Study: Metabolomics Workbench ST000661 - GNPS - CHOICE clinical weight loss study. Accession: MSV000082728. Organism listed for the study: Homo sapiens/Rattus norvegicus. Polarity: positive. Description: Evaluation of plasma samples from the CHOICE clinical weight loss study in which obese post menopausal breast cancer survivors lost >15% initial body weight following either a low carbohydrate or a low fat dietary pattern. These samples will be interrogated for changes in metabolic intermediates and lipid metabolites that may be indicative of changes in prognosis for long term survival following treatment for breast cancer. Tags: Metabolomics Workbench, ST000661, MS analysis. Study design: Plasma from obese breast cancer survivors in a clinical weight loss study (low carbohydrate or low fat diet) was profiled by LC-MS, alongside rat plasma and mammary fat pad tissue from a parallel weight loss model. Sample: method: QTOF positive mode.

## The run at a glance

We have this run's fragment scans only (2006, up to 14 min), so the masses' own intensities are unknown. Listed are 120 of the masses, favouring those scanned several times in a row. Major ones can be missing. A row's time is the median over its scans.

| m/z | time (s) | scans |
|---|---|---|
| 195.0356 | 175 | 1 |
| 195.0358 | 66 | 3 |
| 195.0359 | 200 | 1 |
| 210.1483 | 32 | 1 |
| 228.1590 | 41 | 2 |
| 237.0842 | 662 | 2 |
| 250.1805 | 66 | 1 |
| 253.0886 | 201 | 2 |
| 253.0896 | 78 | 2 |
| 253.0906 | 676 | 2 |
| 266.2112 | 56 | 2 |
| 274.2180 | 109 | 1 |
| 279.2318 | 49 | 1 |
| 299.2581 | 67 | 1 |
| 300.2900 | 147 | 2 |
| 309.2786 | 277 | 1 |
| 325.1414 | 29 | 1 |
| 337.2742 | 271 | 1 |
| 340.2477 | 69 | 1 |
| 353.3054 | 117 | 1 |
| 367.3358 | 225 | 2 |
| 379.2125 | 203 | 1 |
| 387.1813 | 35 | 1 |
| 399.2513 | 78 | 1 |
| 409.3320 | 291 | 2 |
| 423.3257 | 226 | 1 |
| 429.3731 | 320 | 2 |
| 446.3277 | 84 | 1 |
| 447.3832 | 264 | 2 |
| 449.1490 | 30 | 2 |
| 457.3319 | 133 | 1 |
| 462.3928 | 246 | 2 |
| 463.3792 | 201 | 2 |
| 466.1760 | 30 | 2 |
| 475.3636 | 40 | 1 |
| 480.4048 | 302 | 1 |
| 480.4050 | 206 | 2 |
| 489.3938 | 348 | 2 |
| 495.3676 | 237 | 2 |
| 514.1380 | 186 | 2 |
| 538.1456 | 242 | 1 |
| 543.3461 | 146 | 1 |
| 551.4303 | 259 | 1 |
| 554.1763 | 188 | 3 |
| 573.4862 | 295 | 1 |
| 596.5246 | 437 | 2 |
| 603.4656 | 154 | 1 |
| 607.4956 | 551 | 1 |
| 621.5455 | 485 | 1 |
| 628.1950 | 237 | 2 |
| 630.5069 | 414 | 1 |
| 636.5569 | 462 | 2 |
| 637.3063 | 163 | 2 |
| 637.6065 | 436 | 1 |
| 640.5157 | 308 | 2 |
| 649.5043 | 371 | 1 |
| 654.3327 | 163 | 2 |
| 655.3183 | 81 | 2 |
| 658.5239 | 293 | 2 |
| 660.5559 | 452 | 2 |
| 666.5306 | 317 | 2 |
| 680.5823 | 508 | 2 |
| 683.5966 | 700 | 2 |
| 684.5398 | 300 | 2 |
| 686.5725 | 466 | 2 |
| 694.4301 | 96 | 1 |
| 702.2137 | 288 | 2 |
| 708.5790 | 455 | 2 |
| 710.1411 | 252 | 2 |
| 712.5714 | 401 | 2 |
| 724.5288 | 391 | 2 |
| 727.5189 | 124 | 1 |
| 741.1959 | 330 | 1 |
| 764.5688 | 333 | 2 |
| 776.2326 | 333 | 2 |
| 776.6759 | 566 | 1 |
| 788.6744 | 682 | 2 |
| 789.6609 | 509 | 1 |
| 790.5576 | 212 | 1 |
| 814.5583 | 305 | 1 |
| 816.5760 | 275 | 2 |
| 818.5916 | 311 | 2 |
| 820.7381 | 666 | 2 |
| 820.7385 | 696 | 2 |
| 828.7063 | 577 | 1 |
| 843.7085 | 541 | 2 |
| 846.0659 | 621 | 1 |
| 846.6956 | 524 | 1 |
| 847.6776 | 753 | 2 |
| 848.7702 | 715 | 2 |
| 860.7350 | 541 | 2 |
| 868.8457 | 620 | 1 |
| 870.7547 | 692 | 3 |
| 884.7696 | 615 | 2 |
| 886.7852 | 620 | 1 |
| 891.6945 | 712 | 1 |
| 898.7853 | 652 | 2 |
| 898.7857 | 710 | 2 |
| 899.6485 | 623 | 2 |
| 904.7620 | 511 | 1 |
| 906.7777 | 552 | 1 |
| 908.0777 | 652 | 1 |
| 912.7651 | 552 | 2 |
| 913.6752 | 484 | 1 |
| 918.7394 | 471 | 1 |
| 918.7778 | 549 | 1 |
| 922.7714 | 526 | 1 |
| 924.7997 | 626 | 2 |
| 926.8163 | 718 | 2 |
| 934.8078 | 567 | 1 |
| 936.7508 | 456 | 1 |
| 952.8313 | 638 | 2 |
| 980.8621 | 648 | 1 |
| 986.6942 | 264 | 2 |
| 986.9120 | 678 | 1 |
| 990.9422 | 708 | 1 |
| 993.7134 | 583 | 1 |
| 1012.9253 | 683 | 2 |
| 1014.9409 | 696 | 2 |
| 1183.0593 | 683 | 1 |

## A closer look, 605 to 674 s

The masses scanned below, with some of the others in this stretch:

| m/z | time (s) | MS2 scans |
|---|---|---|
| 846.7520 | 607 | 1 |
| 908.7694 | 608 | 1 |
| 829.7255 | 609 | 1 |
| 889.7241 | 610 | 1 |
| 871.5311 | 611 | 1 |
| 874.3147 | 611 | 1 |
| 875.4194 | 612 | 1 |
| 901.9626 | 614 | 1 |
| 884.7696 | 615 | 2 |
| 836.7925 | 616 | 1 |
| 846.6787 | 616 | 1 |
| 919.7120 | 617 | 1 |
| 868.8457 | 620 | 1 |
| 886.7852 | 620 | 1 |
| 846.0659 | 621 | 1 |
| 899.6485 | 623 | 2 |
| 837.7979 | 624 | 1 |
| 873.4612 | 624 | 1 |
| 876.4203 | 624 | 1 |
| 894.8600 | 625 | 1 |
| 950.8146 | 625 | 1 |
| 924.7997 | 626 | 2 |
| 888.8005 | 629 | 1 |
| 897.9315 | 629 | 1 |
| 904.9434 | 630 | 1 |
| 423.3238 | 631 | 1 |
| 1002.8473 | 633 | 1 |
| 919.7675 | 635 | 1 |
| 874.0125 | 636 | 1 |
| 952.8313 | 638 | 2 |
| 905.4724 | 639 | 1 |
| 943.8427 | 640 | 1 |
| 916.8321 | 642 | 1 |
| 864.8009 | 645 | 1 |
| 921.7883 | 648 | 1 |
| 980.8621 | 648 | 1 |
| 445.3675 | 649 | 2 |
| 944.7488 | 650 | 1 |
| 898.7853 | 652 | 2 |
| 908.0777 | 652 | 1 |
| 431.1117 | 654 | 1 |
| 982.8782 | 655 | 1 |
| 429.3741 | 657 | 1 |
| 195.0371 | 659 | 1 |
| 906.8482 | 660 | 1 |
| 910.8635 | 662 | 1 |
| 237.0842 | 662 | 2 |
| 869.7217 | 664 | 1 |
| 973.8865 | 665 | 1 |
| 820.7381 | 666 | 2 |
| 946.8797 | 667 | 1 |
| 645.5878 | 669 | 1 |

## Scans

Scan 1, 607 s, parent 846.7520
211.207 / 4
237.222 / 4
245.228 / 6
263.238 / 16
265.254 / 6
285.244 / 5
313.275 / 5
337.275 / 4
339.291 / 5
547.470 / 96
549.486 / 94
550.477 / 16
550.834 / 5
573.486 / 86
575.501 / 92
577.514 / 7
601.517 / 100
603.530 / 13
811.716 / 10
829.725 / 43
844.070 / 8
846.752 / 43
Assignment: [M+NH4]+ of TG 50:3, C53H96O6 (rule-based lipid annotation). Sum composition; the individual chains are not resolved.
Fragment ions:
  211.207: C14H27O+
  237.222: C16H29O+
  245.228: C18H29+
  263.238: C18H31O+
  265.254: C18H33O+
  285.244: C17H33O3+
  313.275: C19H37O3+
  337.275: C21H37O3+
  339.291: C21H39O3+
  811.716: C53H95O5+ (H2O + NH3 lost)
  846.752: C53H100NO6+ (precursor)

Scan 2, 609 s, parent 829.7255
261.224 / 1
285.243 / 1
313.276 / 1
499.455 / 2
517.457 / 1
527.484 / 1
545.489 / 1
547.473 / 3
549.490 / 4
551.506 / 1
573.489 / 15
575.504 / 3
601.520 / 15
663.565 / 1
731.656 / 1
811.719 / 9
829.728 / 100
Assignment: Elutes with scan 1, and the two masses fit one molecule, C53H96O6, as [M+NH4]+ there and [M+H]+ here. So this ion is probably C53H97O6+.
Fragment ions:
  285.243: C17H33O3+
  313.276: C19H37O3+
  499.455: C34H59O2+
  527.484: C36H63O2+
  547.473: C35H63O4+
  549.490: C35H65O4+
  551.506: C35H67O4+
  573.489: C37H65O4+
  575.504: C37H67O4+
  601.520: C39H69O4+
  731.656: C47H87O5+ (C6H10O lost)
  811.719: C53H95O5+ (H2O lost)
  829.728: C53H97O6+ (precursor)

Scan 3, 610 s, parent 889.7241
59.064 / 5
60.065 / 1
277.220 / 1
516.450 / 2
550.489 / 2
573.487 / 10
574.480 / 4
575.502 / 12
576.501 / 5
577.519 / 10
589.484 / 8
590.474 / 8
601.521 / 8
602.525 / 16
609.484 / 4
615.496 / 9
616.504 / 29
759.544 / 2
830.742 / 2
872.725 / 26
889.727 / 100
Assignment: Best ion formula, uncertain: C56H98NaO6+.
Fragment ions:
  609.484: C38H66NaO4+
  615.496: C37H68NaO5+
  872.725: C56H97NaO5+•
  889.727: C56H98NaO6+ (precursor)

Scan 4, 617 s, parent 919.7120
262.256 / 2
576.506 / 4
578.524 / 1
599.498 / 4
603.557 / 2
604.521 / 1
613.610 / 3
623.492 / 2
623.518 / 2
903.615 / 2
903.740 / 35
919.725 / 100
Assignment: Best ion formula, uncertain: C57H100KO6+. This ion alone may not settle the call.

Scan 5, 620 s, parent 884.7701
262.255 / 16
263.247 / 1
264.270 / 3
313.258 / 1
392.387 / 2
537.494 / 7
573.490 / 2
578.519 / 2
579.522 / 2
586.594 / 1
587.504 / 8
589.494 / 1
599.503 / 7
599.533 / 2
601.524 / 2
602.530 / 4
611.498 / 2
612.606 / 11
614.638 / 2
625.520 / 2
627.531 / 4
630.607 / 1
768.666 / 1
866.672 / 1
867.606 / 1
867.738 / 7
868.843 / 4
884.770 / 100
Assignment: Ion formula C56H102NO6+; adduct and structure open. (p = 0.99). Likely class: Glycerolipids.
Fragment ions:
  262.255: C18H32N+
  264.270: C18H34N+
  537.494: C37H63NO+•
  573.490: C37H65O4+
  586.594: C40H76NO+
  587.504: C38H67O4+
  599.503: C39H67O4+
  601.524: C39H69O4+
  602.530: C39H70O4+•
  625.520: C41H69O4+
  630.607: C38H80NO5+
  768.666: C53H86NO2+
  884.770: C56H102NO6+ (precursor)

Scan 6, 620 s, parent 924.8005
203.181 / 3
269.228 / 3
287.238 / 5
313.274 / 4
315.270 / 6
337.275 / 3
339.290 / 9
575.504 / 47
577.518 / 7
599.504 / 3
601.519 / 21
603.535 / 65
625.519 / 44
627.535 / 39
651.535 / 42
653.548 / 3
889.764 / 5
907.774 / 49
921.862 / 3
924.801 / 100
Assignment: [M+NH4]+ of TG 56:6, C59H102O6 (rule-based lipid annotation). Only the total of carbons and double bonds is known.
Fragment ions:
  203.181: C15H23+
  269.228: C20H29+
  287.238: C20H31O+
  313.274: C19H37O3+
  315.270: C22H35O+
  337.275: C21H37O3+
  339.290: C21H39O3+
  575.504: C37H67O4+
  577.518: C37H69O4+
  599.504: C39H67O4+
  601.519: C39H69O4+
  603.535: C39H71O4+
  625.519: C41H69O4+
  627.535: C41H71O4+
  651.535: C43H71O4+
  889.764: C59H101O5+ (H2O + NH3 lost)
  907.774: C59H103O6+ (NH3 lost)
  924.801: C59H106NO6+ (precursor)

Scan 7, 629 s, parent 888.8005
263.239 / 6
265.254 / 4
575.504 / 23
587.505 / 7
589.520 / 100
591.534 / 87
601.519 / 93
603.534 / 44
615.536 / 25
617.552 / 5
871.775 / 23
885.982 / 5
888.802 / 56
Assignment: Level 3: TG 53:3 | C56H102O6 | [M+NH4]+.
Fragment ions:
  263.239: C18H31O+
  265.254: C18H33O+
  575.504: C37H67O4+
  587.505: C38H67O4+
  589.520: C38H69O4+
  591.534: C38H71O4+
  601.519: C39H69O4+
  603.534: C39H71O4+
  615.536: C40H71O4+
  617.552: C40H73O4+
  871.775: C56H103O6+ (NH3 lost)
  888.802: C56H106NO6+ (precursor)

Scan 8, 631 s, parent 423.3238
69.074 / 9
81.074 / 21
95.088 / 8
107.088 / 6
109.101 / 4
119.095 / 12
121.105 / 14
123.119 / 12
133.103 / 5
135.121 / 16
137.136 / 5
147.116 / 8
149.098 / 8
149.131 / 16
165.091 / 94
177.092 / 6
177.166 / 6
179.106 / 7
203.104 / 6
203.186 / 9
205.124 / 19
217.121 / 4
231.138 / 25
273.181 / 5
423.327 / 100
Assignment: Best ion formula, uncertain: C29H43O2+. A better scan would help confirm this. (p = 0.82).
Ranked candidates:
  Vatiquinone, CC(C)=CCCC(C)=CCCC(C)=CCCC(C)(O)CCC1=C(C)C(=O)C(C)=C(C)C1=O as [M+H-H2O]+ 0.18
  CC(C)=CCCC(C)=CC=CC(C)=CCCC1(C)CCc2c(C)c(O)c(C)c(C)c2O1 as [M+H]+ 0.12
  not listed 0.70
Fragment ions:
  109.101: C8H13+
  147.116: C11H15+
  165.091: C10H13O2+
  177.092: C11H13O2+
  205.124: C13H17O2+
  231.138: C15H19O2+
  423.327: C29H43O2+ (precursor)

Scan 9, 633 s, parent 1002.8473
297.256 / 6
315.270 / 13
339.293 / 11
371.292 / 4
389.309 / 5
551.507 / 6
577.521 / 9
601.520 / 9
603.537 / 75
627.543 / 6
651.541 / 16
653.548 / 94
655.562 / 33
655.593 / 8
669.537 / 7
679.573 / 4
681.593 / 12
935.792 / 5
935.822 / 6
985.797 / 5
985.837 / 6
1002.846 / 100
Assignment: Ion formula C65H112NO6+; adduct and structure open.

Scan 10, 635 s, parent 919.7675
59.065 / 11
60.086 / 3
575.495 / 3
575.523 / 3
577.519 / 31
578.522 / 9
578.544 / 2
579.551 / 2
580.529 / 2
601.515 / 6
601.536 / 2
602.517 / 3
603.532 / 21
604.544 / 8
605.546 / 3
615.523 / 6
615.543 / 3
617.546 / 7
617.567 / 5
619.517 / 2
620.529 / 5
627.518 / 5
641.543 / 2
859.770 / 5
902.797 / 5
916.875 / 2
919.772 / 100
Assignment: Best ion formula, uncertain: C58H104NaO6+. A better scan would help confirm this. (p = 0.72).
Fragment ions:
  575.523: C41H67O+
  601.515: C37H70NaO4+
  601.536: C41H70NaO+
  603.532: C37H72NaO4+
  919.772: C58H104NaO6+ (precursor)

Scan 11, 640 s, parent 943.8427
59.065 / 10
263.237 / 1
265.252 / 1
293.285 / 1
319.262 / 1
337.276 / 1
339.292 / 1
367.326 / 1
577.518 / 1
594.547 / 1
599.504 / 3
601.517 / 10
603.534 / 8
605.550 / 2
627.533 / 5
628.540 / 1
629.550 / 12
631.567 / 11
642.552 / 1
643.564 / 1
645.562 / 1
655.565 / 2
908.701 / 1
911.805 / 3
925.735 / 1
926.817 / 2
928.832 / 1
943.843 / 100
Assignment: Ion formula C59H111N2O6+; adduct and structure open. This ion alone may not settle the call. (p = 0.98).
Fragment ions:
  263.237: C18H31O+
  293.285: C20H37O+
  319.262: C16H35N2O4+
  337.276: C21H37O3+
  594.547: C37H72NO4+
  645.562: C40H73N2O4+
  926.817: C59H108NO6+ (NH3 lost)
  943.843: C59H111N2O6+ (precursor)

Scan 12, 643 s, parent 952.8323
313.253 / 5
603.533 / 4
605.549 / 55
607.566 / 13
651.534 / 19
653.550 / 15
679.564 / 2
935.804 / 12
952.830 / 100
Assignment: triacylglycerol; TG 58:6; C61H106O6; [M+NH4]+.
Fragment ions:
  313.253: C22H33O+
  605.549: C39H73O4+
  607.566: C39H75O4+
  651.534: C43H71O4+
  653.550: C43H73O4+
  935.804: C61H107O6+ (NH3 lost)
  952.830: C61H110NO6+ (precursor)

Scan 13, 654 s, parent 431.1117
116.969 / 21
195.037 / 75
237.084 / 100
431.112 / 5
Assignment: Candidate ion formulas, none certain: C17H23N2O9S+ 0.36.

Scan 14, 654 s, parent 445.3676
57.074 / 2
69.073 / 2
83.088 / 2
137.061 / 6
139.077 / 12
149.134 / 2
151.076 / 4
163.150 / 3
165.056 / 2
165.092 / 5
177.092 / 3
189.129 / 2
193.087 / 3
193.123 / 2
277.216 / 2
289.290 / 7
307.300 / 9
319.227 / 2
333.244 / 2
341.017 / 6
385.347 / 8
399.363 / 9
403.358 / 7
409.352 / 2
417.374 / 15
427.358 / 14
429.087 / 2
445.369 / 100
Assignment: Ion formula C29H49O3+; adduct and structure open. (p = 0.98).
Fragment ions:
  139.077: C8H11O2+
  151.076: C9H11O2+
  165.056: C9H9O3+
  165.092: C10H13O2+
  177.092: C11H13O2+
  189.129: C13H17O+
  193.087: C11H13O3+
  193.123: C12H17O2+
  277.216: C18H29O2+
  289.290: C21H37+
  307.300: C21H39O+
  319.227: C20H31O3+
  333.244: C21H33O3+
  385.347: C27H45O+ (C2H4O2 lost)
  399.363: C28H47O+ (CH2O2 lost)
  403.358: C27H47O2+ (C2H2O lost)
  417.374: C28H49O2+ (CO lost)
  427.358: C29H47O2+ (H2O lost)
  445.369: C29H49O3+ (precursor)

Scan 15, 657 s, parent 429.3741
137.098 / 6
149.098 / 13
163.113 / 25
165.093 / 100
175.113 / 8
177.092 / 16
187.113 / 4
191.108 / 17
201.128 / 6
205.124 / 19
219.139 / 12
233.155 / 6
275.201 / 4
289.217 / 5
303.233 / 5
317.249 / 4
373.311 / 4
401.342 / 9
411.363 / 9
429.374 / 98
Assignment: Ion formula C29H49O2+; adduct and structure open. Possibly formed in the source.

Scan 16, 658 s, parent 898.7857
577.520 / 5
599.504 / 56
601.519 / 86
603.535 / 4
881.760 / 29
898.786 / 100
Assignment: Level 3: TG 54:5 | C57H100O6 | [M+NH4]+.
Fragment ions:
  577.520: C37H69O4+
  599.504: C39H67O4+
  601.519: C39H69O4+
  603.535: C39H71O4+
  881.760: C57H101O6+ (NH3 lost)
  898.786: C57H104NO6+ (precursor)

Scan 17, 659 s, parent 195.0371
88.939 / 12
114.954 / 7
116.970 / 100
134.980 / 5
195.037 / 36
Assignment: Likely inorganic or metal-containing ion. (p = 0.80)

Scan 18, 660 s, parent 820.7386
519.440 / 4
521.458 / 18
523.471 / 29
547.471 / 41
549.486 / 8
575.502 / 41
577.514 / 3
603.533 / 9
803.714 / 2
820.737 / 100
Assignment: [M+NH4]+ of TG 48:2, C51H94O6 (rule-based lipid annotation). Sum composition; the individual chains are not resolved.
Fragment ions:
  519.440: C33H59O4+
  521.458: C33H61O4+
  523.471: C33H63O4+
  547.471: C35H63O4+
  575.502: C37H67O4+
  603.533: C39H71O4+
  803.714: C51H95O6+ (NH3 lost)
  820.737: C51H98NO6+ (precursor)

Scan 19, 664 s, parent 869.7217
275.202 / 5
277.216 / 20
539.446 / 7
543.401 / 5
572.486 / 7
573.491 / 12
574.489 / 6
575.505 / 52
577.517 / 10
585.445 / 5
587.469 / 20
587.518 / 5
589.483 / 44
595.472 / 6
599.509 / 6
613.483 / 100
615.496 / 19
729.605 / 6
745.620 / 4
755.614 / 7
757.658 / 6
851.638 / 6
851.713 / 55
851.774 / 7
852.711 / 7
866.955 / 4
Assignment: Best ion formula, uncertain: C55H97O7+.
Fragment ions:
  275.202: C18H27O2+
  277.216: C18H29O2+
  539.446: C36H59O3+
  573.491: C37H65O4+
  575.505: C37H67O4+
  587.469: C37H63O5+
  589.483: C37H65O5+
  595.472: C39H63O4+
  613.483: C39H65O5+
  729.605: C46H81O6+
  851.713: C55H95O6+ (H2O lost)

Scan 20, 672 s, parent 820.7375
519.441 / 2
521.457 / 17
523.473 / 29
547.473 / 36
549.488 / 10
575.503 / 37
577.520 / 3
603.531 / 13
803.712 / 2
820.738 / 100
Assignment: triacylglycerol; TG 48:2; C51H94O6; [M+NH4]+. Only the total of carbons and double bonds is known.
Fragment ions:
  519.441: C33H59O4+
  521.457: C33H61O4+
  523.473: C33H63O4+
  547.473: C35H63O4+
  549.488: C35H65O4+
  575.503: C37H67O4+
  577.520: C37H69O4+
  803.712: C51H95O6+ (NH3 lost)
  820.738: C51H98NO6+ (precursor)

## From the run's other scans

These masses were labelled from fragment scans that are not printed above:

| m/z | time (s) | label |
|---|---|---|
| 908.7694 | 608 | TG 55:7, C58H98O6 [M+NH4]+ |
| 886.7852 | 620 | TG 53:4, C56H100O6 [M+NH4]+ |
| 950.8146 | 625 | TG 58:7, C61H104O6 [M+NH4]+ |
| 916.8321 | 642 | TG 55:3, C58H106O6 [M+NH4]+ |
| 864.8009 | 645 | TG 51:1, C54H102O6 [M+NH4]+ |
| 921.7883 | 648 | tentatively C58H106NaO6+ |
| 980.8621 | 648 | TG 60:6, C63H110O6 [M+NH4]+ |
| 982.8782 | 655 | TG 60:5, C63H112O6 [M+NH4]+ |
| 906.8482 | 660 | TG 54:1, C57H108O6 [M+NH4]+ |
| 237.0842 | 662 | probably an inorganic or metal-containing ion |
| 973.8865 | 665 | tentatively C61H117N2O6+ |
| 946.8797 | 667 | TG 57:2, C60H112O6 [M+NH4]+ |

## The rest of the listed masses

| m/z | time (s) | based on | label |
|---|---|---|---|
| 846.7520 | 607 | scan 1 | TG 50:3, C53H96O6 [M+NH4]+ |
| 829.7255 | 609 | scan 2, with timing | probably [M+H]+ of the molecule that gives 846.7520 (TG 50:3) |
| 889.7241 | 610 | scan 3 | tentatively C56H98NaO6+ |
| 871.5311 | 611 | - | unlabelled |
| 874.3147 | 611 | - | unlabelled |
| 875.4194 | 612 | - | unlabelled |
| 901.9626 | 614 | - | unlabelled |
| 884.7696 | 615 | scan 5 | C56H102NO6+ |
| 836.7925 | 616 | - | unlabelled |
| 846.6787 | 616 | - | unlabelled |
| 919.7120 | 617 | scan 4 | tentatively C57H100KO6+ |
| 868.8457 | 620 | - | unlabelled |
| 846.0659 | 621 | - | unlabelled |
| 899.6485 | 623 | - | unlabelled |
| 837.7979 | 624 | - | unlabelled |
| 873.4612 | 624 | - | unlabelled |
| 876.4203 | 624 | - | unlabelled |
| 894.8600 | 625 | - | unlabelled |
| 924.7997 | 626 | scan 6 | TG 56:6, C59H102O6 [M+NH4]+ |
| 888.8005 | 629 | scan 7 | TG 53:3, C56H102O6 [M+NH4]+ |
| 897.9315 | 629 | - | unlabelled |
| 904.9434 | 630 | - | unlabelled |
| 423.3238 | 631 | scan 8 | tentatively C29H43O2+ |
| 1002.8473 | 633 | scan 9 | probably C65H112NO6+ |
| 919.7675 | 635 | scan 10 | tentatively C58H104NaO6+ |
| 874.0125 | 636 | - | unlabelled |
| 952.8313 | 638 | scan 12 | TG 58:6, C61H106O6 [M+NH4]+ |
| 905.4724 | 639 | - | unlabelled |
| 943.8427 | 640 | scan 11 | probably C59H111N2O6+ |
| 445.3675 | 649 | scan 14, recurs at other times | C29H49O3+ (perhaps background, or a peak's tail) |
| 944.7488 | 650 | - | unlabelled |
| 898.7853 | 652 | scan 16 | TG 54:5, C57H100O6 [M+NH4]+ |
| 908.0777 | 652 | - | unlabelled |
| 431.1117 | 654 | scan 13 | unlabelled |
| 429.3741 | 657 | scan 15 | probably C29H49O2+ |
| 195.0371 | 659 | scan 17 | probably an inorganic or metal-containing ion |
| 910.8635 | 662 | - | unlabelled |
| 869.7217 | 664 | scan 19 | tentatively C55H97O7+ |
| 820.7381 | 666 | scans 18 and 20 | TG 48:2, C51H94O6 [M+NH4]+ |
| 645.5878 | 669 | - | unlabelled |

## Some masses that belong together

- At 607 s, 2 masses probably come from one molecule, TG 50:3 (C53H96O6): 846.7520 [M+NH4]+ and 829.7255 [M+H]+.